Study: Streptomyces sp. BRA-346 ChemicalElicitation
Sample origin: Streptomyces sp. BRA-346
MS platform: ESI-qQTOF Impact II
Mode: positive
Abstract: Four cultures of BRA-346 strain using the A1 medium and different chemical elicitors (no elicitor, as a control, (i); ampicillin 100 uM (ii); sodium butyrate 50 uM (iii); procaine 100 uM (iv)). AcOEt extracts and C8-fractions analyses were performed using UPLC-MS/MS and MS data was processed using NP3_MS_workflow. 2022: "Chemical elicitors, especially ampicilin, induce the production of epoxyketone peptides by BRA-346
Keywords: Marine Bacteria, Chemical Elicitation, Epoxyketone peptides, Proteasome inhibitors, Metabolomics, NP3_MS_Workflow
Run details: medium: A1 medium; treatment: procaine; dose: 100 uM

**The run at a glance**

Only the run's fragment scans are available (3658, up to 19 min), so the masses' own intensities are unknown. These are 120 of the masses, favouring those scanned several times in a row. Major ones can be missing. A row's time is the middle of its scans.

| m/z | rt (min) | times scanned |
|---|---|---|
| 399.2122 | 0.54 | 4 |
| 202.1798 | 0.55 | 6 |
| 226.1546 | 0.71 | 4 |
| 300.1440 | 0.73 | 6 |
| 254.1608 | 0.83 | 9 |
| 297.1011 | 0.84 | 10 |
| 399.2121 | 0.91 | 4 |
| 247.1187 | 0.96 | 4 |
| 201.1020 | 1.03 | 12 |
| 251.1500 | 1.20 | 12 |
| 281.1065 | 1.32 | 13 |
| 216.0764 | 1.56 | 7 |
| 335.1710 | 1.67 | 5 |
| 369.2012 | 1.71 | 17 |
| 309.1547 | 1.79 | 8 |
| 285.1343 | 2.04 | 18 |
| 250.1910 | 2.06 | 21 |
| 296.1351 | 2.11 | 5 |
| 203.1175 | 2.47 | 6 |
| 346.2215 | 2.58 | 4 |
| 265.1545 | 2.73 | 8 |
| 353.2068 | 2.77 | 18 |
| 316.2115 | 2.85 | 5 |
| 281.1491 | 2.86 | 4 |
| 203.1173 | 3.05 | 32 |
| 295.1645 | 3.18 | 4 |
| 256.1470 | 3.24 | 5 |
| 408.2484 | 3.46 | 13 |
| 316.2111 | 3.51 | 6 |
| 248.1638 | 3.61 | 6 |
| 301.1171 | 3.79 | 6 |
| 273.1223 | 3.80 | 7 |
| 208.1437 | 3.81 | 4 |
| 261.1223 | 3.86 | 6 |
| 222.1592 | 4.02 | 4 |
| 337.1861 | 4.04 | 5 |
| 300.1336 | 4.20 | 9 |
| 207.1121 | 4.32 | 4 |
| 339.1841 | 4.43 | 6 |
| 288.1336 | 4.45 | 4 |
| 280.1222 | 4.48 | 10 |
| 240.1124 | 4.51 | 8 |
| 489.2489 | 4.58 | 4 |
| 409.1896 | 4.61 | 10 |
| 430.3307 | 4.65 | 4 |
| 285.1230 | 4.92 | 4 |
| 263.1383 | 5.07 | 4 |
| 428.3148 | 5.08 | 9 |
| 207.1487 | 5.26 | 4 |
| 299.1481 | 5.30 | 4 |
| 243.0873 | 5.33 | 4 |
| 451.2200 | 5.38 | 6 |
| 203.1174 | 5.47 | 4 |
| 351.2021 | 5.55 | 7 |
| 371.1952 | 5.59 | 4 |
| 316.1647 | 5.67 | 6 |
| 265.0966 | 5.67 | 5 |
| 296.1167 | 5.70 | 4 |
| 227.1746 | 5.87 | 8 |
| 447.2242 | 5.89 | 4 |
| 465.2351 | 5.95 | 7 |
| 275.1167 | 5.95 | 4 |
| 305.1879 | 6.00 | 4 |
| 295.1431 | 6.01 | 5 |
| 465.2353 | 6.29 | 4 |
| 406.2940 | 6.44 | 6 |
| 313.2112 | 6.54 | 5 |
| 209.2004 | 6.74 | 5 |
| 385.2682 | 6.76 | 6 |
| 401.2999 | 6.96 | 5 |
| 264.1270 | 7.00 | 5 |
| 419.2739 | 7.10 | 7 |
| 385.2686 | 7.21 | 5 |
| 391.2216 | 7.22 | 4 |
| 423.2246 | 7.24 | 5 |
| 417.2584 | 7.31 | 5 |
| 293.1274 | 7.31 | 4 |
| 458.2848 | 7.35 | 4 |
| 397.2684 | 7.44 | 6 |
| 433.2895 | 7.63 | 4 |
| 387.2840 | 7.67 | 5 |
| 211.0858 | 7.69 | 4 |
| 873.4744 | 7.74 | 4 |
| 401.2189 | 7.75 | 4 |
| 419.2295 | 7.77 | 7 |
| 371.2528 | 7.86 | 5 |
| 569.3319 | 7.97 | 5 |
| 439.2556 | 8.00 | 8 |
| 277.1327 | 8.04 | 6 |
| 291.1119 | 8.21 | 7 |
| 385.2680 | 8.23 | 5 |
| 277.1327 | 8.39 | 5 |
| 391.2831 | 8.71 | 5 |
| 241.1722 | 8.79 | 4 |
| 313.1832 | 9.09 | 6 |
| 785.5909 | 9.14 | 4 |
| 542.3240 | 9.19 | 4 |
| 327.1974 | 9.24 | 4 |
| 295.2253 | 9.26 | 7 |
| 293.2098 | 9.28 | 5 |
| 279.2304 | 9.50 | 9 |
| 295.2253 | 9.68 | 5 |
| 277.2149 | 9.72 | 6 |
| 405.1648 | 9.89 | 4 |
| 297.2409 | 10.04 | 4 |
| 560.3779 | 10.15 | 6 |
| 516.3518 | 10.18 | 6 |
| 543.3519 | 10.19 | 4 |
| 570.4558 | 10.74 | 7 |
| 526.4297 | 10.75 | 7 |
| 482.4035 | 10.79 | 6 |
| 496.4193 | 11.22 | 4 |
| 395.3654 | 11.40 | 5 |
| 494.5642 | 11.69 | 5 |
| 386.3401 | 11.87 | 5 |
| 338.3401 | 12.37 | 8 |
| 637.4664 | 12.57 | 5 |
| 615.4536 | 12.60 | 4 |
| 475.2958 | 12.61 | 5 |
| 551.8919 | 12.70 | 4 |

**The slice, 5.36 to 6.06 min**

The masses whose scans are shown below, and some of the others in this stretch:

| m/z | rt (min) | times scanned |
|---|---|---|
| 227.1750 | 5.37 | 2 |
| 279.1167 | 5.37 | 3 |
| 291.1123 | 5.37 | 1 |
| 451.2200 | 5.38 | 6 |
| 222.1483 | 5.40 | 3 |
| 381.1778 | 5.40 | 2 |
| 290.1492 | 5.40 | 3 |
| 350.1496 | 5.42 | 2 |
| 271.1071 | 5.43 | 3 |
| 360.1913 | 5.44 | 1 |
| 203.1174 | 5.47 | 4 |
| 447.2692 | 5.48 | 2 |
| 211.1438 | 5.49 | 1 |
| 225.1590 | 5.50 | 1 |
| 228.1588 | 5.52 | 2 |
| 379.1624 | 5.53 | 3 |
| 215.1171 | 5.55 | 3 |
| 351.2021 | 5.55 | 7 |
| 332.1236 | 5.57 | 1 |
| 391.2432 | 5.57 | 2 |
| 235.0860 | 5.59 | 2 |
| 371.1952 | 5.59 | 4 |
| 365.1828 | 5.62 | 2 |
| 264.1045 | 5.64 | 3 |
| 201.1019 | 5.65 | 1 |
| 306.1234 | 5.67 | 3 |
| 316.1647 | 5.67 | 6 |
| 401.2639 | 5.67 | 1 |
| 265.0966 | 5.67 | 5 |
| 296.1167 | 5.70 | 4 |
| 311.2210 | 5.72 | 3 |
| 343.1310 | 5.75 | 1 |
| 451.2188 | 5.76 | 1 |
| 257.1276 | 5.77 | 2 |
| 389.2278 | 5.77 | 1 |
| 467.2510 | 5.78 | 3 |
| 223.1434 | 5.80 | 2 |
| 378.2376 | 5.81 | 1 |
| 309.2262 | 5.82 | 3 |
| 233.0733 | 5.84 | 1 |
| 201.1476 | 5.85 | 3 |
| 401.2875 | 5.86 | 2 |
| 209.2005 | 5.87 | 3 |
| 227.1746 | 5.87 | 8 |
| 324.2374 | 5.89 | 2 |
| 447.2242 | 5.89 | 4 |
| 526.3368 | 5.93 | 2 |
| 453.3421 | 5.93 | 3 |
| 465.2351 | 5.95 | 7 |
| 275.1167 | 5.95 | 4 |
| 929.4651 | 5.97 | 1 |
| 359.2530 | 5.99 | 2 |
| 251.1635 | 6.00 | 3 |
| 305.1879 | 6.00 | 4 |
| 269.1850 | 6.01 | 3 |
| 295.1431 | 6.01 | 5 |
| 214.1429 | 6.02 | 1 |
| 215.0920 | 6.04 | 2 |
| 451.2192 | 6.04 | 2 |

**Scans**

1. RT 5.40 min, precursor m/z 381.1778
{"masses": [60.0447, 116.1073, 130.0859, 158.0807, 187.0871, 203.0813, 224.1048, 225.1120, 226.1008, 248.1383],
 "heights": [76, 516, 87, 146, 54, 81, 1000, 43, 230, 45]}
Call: By mass alone: 116.1073 C6H14NO+, 60.0447 C2H6NO+. Candidate ion formulas, none certain: C22H25N2O4+, score 0.30. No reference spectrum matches.

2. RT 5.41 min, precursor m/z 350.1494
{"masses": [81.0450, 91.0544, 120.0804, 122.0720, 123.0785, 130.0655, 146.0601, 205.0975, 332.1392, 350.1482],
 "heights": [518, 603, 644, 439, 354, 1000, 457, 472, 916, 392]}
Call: Mass differences fit H2O to 332.1392. Peaks explained: 332.1392 C20H18N3O2+, 130.0655 C9H8N+, 120.0804 C8H10N+. Ion C20H20N3O3+, likely [M+H]+ of C20H19N3O3; structure open. Estimated probability 0.74. Likely class: Indoles and derivatives.
Structure candidates for C20H19N3O3 [M+H]+, most likely first:
  O=C1NC(Cc2ccccc2)C(=O)N2C1CC1(O)c3ccccc3NC21 0.43
  other 0.57

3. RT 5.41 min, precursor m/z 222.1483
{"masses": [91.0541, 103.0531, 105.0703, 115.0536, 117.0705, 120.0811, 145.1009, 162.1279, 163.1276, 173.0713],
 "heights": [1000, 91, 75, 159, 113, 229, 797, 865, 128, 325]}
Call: The ion is C13H20NO2+. Estimated probability 1.00. Likely class: Benzene and substituted derivatives.

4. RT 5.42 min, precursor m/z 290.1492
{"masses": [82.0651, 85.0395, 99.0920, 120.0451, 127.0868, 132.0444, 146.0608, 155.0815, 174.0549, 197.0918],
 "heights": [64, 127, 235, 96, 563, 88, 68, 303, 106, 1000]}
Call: Peaks explained: 197.0918 C9H13N2O3+, 127.0868 C6H11N2O+. Ion C15H20N3O3+, likely [M+H]+ of C15H19N3O3; structure open. Estimated probability 0.96.

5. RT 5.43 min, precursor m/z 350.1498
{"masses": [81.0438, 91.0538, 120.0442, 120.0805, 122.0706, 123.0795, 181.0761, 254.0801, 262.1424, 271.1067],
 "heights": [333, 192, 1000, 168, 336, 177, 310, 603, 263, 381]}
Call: Tentative composition C20H20N3O3+. A better scan would help confirm this. Estimated probability 0.72.
Structure candidates for C20H19N3O3 [M+H]+, most likely first:
  O=C1NC(Cc2ccccc2)C(=O)N2C1CC1(O)c3ccccc3NC21 0.27
  other 0.73

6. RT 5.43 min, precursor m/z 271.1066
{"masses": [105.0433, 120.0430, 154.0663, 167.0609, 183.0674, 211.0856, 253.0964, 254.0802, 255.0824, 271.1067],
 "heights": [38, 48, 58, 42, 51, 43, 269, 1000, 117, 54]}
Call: Mass differences fit NH3 to 254.0802, H2O to 253.0964. Fragment formulas: 254.0802 C15H12NO3+, 253.0964 C15H13N2O2+, 211.0856 C13H11N2O+, 167.0609 C11H7N2+, 120.0430 C7H6NO+. Ion C15H15N2O3+, likely [M+H]+ of C15H14N2O3; structure open. Estimated probability 0.88.
Structure candidates for C15H14N2O3 [M+H]+, most likely first:
  COc1cc(C2NC(=O)c3ccccc3N2)ccc1O 0.13
  COc1cccc(C2NC(=O)c3ccccc3N2)c1O 0.05
  other 0.82

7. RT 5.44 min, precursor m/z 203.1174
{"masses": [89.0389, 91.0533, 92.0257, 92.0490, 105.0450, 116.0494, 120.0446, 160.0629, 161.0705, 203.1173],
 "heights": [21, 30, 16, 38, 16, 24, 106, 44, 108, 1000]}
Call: Peaks explained: 161.0705 C9H9N2O+, 120.0446 C7H6NO+, 116.0494 C8H6N+, 92.0490 C6H6N+, 91.0533 C7H7+, 89.0389 C7H5+. The ion is C12H15N2O+. Estimated probability 1.00. Likely class: Diazanaphthalenes.

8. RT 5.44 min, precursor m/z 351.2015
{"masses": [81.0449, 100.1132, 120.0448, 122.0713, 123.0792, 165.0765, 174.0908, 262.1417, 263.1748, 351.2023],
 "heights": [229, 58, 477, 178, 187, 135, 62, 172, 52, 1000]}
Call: By mass alone: 81.0449 C4H5N2+. Candidate ion formulas, none certain: C17H27N4O4+, score 0.21. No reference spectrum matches.

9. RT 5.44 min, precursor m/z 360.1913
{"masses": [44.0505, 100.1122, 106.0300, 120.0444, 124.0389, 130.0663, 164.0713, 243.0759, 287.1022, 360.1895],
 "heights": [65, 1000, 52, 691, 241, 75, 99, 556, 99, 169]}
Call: Candidate ion formulas, none certain: C17H31NO5P+, score 0.52; C19H26N3O4+, score 0.18. The first would be C17H30NO5P as [M+H]+. Under C17H31NO5P+: assigned ions: 287.1022 C13H20O5P+, 243.0759 C11H16O4P+, 164.0713 C9H10NO2+, 124.0389 C6H6NO2+, 120.0444 C7H6NO+, 100.1122 C6H14N+. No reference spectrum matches.

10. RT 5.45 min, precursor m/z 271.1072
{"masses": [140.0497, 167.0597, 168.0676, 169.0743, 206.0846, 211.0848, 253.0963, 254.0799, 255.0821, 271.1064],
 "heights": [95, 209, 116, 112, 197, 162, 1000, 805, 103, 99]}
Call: Mass differences fit NH3 to 254.0799, H2O to 253.0963. Assigned ions: 254.0799 C15H12NO3+, 253.0963 C15H13N2O2+, 167.0597 C11H7N2+. Ion C15H15N2O3+, likely [M+H]+ of C15H14N2O3; structure open. Estimated probability 0.85.
Structure candidates for C15H14N2O3 [M+H]+, most likely first:
  COc1cc(C2NC(=O)c3ccccc3N2)ccc1O 0.12
  COc1cccc(C2NC(=O)c3ccccc3N2)c1O 0.05
  other 0.83

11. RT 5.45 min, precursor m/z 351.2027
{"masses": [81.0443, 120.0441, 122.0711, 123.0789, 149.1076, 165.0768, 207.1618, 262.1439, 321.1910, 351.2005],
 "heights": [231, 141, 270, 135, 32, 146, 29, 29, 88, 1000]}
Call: Mass differences fit CH2O to 321.1910. By mass alone: 81.0443 C4H5N2+. No formula scored well. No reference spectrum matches.

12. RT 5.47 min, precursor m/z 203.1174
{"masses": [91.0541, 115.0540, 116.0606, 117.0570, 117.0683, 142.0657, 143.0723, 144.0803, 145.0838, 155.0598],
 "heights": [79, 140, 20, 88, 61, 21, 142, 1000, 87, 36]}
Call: Fragments: 144.0803 C10H10N+, 115.0540 C9H7+. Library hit: N-Acetyltryptamine; C12H14N2O; [M+H]+; CC(=O)NCCc1c[nH]c2ccccc12. Belongs to Organoheterocyclic compounds / Indoles and derivatives.

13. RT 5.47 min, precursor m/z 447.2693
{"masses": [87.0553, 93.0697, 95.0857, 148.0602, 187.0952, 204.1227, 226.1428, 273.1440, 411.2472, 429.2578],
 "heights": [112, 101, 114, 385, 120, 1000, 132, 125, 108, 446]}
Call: Mass differences fit H2O to 429.2578, 2 H2O to 411.2472. By mass alone: 95.0857 C7H11+, 93.0697 C7H9+, 87.0553 C3H7N2O+. Candidate ion formulas, none certain: C21H39N2O8+, score 0.64. The first would be C21H38N2O8 as [M+H]+. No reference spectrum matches.

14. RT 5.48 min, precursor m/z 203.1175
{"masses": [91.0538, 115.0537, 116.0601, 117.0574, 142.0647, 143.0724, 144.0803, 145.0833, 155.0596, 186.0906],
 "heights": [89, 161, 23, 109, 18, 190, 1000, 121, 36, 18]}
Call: Peaks explained: 144.0803 C10H10N+, 115.0537 C9H7+, 91.0538 C7H7+. The ion is C12H15N2O+. Estimated probability 0.90. Likely class: Indoles and derivatives.

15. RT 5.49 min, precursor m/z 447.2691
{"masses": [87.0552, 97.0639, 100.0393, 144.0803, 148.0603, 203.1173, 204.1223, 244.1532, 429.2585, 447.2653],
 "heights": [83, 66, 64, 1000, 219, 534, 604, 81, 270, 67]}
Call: Mass differences fit H2O to 429.2585. Candidate ion formulas, none certain: C21H39N2O8+, score 0.62. The first would be C21H38N2O8 as [M+H]+. Under C21H39N2O8+: fragments: 204.1223 C9H18NO4+, 144.0803 C10H10N+. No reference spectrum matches.

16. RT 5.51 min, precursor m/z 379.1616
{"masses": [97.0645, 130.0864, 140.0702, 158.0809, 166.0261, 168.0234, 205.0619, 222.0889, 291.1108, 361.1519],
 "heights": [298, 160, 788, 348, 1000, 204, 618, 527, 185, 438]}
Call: Mass differences fit H2O to 361.1519. By mass alone: 130.0864 C6H12NO2+. No formula scored well. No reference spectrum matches.

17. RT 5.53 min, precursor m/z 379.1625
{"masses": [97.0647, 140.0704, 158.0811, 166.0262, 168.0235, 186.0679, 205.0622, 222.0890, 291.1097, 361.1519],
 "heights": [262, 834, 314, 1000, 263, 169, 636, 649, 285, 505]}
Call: Mass differences fit H2O to 361.1519. Candidate ion formulas, none certain: C14H27N4O6S+, score 0.17. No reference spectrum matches.

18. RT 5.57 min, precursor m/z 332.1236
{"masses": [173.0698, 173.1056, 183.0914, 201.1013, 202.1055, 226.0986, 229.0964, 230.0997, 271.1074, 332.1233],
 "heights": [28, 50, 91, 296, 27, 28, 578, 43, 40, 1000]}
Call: Ion C16H18N3O5+, likely [M+H]+ of C16H17N3O5; structure open. Estimated probability 0.73.

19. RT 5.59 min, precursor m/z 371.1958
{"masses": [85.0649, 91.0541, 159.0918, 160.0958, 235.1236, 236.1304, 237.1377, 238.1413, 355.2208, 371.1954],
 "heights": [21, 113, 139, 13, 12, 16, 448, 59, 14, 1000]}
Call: By mass alone: 91.0541 C7H7+. Possible markers: 91.0541 (benzyl or tropylium). Candidate ion formulas, none certain: C21H27N2O4+, score 0.48. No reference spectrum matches.

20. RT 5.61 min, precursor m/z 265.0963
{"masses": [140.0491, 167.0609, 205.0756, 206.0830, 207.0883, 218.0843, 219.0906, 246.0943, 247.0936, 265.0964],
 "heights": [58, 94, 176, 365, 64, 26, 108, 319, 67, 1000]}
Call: Mass differences fit CH2O2 to 219.0906, C2H4O2 to 205.0756. Fragment formulas: 219.0906 C15H11N2+, 205.0756 C14H9N2+, 167.0609 C11H7N2+. Likely Perlolyrine, OCc1ccc(-c2nccc3c2[nH]c2ccccc23)o1 (C16H12N2O2, [M+H]+). Estimated probability 0.74.
Structure candidates for C16H12N2O2 [M+H]+, most likely first:
  Perlolyrine, OCc1ccc(-c2nccc3c2[nH]c2ccccc23)o1 0.74
  [2-(9H-pyrido[3,4-b]indol-1-yl)furan-3-yl]methanol, OCc1ccoc1-c1nccc2c1[nH]c1ccccc12 0.03
  other 0.23

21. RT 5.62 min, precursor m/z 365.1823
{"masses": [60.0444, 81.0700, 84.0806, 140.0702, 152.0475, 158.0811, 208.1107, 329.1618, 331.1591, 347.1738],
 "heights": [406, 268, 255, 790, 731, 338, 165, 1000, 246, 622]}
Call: Mass differences fit H2O to 347.1738, 2 H2O to 329.1618. Ion C20H26N2NaO3+, likely [M+Na]+ of C20H26N2O3; structure open. This ion alone may not settle the call. Estimated probability 0.73.

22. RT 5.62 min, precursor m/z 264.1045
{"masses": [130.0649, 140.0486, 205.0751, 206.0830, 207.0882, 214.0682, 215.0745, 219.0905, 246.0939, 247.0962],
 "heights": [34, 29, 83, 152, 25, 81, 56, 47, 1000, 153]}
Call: Mass differences fit H2O to 246.0939. Candidate ion formulas, none certain: C14H18NO2S+, score 0.30; C8H19NNaO7+, score 0.17. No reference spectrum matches.

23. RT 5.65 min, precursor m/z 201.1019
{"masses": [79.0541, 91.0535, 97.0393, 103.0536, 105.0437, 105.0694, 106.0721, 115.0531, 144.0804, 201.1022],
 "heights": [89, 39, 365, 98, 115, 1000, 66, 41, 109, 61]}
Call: Assigned product ions: 105.0694 C8H9+, 105.0437 C6H5N2+, 97.0393 C4H5N2O+. Ion C12H13N2O+, likely [M+H]+ of C12H12N2O; structure open. Estimated probability 0.92.

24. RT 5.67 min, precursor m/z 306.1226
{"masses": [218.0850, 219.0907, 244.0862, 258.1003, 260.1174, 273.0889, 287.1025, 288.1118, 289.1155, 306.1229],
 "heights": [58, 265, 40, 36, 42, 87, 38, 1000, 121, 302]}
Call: Assigned ions: 288.1118 C18H14N3O+, 260.1174 C17H14N3+, 244.0862 C16H10N3+, 219.0907 C15H11N2+. Ion C18H16N3O2+, likely [M+H]+ of C18H15N3O2; structure open. Estimated probability 0.85.

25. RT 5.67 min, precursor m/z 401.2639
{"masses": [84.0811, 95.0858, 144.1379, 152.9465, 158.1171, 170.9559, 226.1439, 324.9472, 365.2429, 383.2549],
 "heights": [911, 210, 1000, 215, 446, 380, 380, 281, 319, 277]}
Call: Mass differences fit H2O to 383.2549, 2 H2O to 365.2429. Candidate ion formulas, none certain: C20H37N2O6+, score 0.51. The first would be C20H36N2O6 as [M+H]+. Under C20H37N2O6+: assigned product ions: 158.1171 C8H16NO2+, 144.1379 C8H18NO+, 84.0811 C5H10N+. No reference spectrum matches.

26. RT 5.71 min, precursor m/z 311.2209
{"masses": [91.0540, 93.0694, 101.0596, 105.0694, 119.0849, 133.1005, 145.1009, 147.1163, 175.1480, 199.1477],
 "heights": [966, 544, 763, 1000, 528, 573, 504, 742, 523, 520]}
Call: The ion is C18H31O4+. Estimated probability 0.99.

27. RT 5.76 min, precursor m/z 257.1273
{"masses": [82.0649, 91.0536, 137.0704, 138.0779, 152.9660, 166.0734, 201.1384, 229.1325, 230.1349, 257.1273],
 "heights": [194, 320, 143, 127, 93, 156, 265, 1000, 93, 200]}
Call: Fragments: 229.1325 C14H17N2O+, 201.1384 C13H17N2+, 91.0536 C7H7+. The ion is C15H17N2O2+. Estimated probability 0.99. Likely class: Carboxylic acids and derivatives.

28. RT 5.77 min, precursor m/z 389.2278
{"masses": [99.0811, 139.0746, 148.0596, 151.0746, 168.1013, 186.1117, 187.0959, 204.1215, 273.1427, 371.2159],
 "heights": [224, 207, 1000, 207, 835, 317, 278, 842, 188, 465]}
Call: Ion C18H33N2O7+, likely [M+H]+ of C18H32N2O7; structure open. Estimated probability 0.97.

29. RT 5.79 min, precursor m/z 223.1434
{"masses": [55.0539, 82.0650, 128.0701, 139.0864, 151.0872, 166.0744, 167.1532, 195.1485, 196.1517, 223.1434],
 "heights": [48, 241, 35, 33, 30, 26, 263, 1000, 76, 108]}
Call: Peaks explained: 195.1485 C11H19N2O+, 167.1532 C10H19N2+, 82.0650 C5H8N+. The ion is C12H19N2O2+. Estimated probability 1.00. Likely class: Carboxylic acids and derivatives.

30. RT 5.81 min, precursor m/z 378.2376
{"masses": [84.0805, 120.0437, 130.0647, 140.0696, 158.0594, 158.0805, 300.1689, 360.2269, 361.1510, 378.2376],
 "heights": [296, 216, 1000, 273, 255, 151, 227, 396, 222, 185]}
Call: Mass differences fit H2O to 360.2269. Fragment formulas: 360.2269 C20H30N3O3+, 130.0647 C9H8N+. Tentative composition C20H32N3O4+. Estimated probability 0.62.

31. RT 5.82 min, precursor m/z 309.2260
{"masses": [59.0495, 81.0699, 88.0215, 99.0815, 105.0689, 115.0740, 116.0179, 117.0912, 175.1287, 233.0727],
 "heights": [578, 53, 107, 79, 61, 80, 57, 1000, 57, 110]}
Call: Assigned product ions: 117.0912 C6H13O2+, 59.0495 C3H7O+. Ion C15H33O6+, likely [M+H]+ of C15H32O6; structure open. Estimated probability 0.94. Likely class: Organooxygen compounds.

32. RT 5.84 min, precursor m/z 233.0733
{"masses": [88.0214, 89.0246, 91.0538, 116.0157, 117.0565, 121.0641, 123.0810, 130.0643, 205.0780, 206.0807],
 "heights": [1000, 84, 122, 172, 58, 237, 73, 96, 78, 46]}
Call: Fragments: 205.0780 C11H13N2S+, 130.0643 C9H8N+, 121.0641 C8H9O+, 116.0157 C4H6NOS+, 91.0538 C7H7+, 88.0214 C3H6NS+. Ion C12H13N2OS+, likely [M+H]+ of C12H12N2OS; structure open. Estimated probability 0.91.
Structure candidates for C12H12N2OS [M+H]+, most likely first:
  O=C1NCCSC1c1c[nH]c2ccccc12 (in silico) 0.08
  O=C1SCCNC1c1c[nH]c2ccccc12 (in silico) 0.05
  O=CN1CCSC1c1c[nH]c2ccccc12 (in silico) 0.04
  other 0.83

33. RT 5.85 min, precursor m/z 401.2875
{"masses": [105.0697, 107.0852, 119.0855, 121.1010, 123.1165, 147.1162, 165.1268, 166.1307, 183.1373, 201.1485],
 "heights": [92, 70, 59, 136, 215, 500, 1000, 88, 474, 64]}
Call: Fragments: 183.1373 C11H19O2+, 165.1268 C11H17O+, 147.1162 C11H15+. The ion is C22H41O6+. Estimated probability 0.95.

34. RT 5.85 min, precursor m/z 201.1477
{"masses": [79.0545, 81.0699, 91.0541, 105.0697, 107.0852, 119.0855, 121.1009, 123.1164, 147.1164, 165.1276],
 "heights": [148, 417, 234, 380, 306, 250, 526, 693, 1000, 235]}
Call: Mass differences fit 2 H2O to 165.1276, 3 H2O to 147.1164. Assigned product ions: 147.1164 C11H15+, 123.1164 C9H15+, 121.1009 C9H13+. Ion C11H21O3+, likely [M+H]+ of C11H20O3; structure open. Estimated probability 0.85.

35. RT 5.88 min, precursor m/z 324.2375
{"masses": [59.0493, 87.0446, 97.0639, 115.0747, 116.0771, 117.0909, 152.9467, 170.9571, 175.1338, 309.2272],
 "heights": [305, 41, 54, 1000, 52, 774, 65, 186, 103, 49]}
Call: Assigned product ions: 117.0909 C6H13O2+, 115.0747 C6H11O2+, 97.0639 C6H9O+, 87.0446 C4H7O2+, 59.0493 C3H7O+. Ion C15H34NO6+, likely [M+NH4]+ of C15H30O6; structure open. Estimated probability 0.93.

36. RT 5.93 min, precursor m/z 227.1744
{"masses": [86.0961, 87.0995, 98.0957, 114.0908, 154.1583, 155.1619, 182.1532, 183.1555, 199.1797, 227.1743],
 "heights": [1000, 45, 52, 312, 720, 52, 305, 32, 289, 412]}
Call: Fragment formulas: 154.1583 C10H20N+, 86.0961 C5H12N+. The ion is C12H23N2O2+. Estimated probability 1.00. Likely class: Carboxylic acids and derivatives.

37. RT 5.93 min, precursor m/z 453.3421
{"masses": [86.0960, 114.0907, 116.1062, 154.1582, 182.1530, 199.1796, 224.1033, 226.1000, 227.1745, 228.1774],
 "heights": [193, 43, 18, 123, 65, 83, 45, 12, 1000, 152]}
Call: Fragments: 227.1745 C12H23N2O2+, 86.0960 C5H12N+. The ion is C24H45N4O4+. Estimated probability 1.00. Likely class: Carboxylic acids and derivatives.

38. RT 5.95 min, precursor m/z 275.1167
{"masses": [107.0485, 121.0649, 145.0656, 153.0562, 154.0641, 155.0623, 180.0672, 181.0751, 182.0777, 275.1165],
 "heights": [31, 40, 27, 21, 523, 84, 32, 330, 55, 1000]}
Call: Assigned product ions: 181.0751 C12H9N2+, 154.0641 C11H8N+, 121.0649 C8H9O+, 107.0485 C7H7O+. Ion C18H15N2O+, likely [M+H]+ of C18H14N2O; structure open. Estimated probability 0.97.
Structure candidates for C18H14N2O [M+H]+, most likely first:
  Marinoquinoline D, Oc1ccc(Cc2nc3ccccc3c3cc[nH]c23)cc1 0.12
  Oc1ccc(Cc2nccc3c2[nH]c2ccccc23)cc1 (in silico) 0.06
  other 0.82

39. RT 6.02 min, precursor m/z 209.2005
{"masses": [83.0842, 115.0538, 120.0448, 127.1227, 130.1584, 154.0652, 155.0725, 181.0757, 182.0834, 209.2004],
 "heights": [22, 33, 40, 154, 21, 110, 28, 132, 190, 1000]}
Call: The ion is C13H25N2+. A better scan would help confirm this.

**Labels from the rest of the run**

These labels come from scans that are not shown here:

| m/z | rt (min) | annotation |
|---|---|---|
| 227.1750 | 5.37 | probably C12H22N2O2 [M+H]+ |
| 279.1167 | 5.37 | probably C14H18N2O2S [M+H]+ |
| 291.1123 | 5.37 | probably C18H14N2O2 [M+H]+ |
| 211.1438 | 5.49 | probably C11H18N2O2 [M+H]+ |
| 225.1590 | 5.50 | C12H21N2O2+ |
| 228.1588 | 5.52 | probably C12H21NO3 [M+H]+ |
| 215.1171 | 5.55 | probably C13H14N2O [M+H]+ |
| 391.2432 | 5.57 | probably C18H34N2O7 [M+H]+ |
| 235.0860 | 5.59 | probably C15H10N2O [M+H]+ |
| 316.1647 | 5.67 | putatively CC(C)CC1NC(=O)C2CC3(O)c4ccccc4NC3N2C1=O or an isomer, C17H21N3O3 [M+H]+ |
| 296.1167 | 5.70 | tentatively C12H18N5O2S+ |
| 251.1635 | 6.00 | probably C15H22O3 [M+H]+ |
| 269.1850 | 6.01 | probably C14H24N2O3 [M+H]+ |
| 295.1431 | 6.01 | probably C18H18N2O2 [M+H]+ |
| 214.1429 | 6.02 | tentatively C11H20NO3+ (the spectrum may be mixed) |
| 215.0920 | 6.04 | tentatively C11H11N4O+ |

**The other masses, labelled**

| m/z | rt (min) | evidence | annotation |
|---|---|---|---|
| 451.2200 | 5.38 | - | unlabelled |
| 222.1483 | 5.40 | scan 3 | C13H20NO2+ |
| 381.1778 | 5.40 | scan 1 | unlabelled |
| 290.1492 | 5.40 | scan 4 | probably C15H19N3O3 [M+H]+ |
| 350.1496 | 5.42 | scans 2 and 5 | probably C20H19N3O3 [M+H]+ |
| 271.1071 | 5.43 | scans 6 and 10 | probably C15H14N2O3 [M+H]+ |
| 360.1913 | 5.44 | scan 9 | unlabelled |
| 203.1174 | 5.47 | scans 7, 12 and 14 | putatively N-Acetyltryptamine, C12H14N2O [M+H]+ |
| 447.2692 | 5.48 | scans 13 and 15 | unlabelled |
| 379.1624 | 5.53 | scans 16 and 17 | unlabelled |
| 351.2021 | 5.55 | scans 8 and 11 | unlabelled |
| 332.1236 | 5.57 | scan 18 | probably C16H17N3O5 [M+H]+ |
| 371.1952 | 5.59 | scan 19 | unlabelled |
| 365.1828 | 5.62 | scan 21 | probably C20H26N2O3 [M+Na]+ |
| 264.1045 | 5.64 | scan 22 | unlabelled |
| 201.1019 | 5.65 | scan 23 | probably C12H12N2O [M+H]+ |
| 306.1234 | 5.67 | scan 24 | probably C18H15N3O2 [M+H]+ |
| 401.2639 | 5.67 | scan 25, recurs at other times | unlabelled (perhaps background, or a peak's tail) |
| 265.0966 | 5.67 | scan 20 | likely Perlolyrine, C16H12N2O2 [M+H]+ |
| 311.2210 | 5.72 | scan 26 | C18H31O4+ |
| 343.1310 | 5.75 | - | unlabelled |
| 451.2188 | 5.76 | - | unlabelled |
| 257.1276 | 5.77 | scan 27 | C15H17N2O2+ |
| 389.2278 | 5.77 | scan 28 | probably C18H32N2O7 [M+H]+ |
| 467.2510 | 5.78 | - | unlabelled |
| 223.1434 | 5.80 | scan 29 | C12H19N2O2+ |
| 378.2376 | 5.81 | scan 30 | tentatively C20H32N3O4+ |
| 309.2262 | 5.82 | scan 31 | probably C15H32O6 [M+H]+ |
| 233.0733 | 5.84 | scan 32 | probably C12H12N2OS [M+H]+ |
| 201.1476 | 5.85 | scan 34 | probably C11H20O3 [M+H]+ |
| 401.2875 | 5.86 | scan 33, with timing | probably [2M+H]+ of the molecule that gives 201.1476 (C11H20O3) |
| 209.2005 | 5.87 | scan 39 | probably C13H25N2+ |
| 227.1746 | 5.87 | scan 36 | C12H23N2O2+ |
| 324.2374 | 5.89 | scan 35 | probably C15H30O6 [M+NH4]+ |
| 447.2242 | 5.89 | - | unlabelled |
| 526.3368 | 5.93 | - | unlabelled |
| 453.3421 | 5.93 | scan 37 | C24H45N4O4+ |
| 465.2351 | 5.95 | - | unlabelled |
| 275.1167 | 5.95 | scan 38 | probably C18H14N2O [M+H]+ |
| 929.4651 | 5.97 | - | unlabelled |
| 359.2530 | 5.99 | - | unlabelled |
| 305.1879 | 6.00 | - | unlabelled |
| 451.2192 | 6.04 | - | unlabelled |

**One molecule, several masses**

- At 5.85 min, 2 masses probably come from one molecule, C11H20O3: 201.1476 [M+H]+ and 401.2875 [2M+H]+.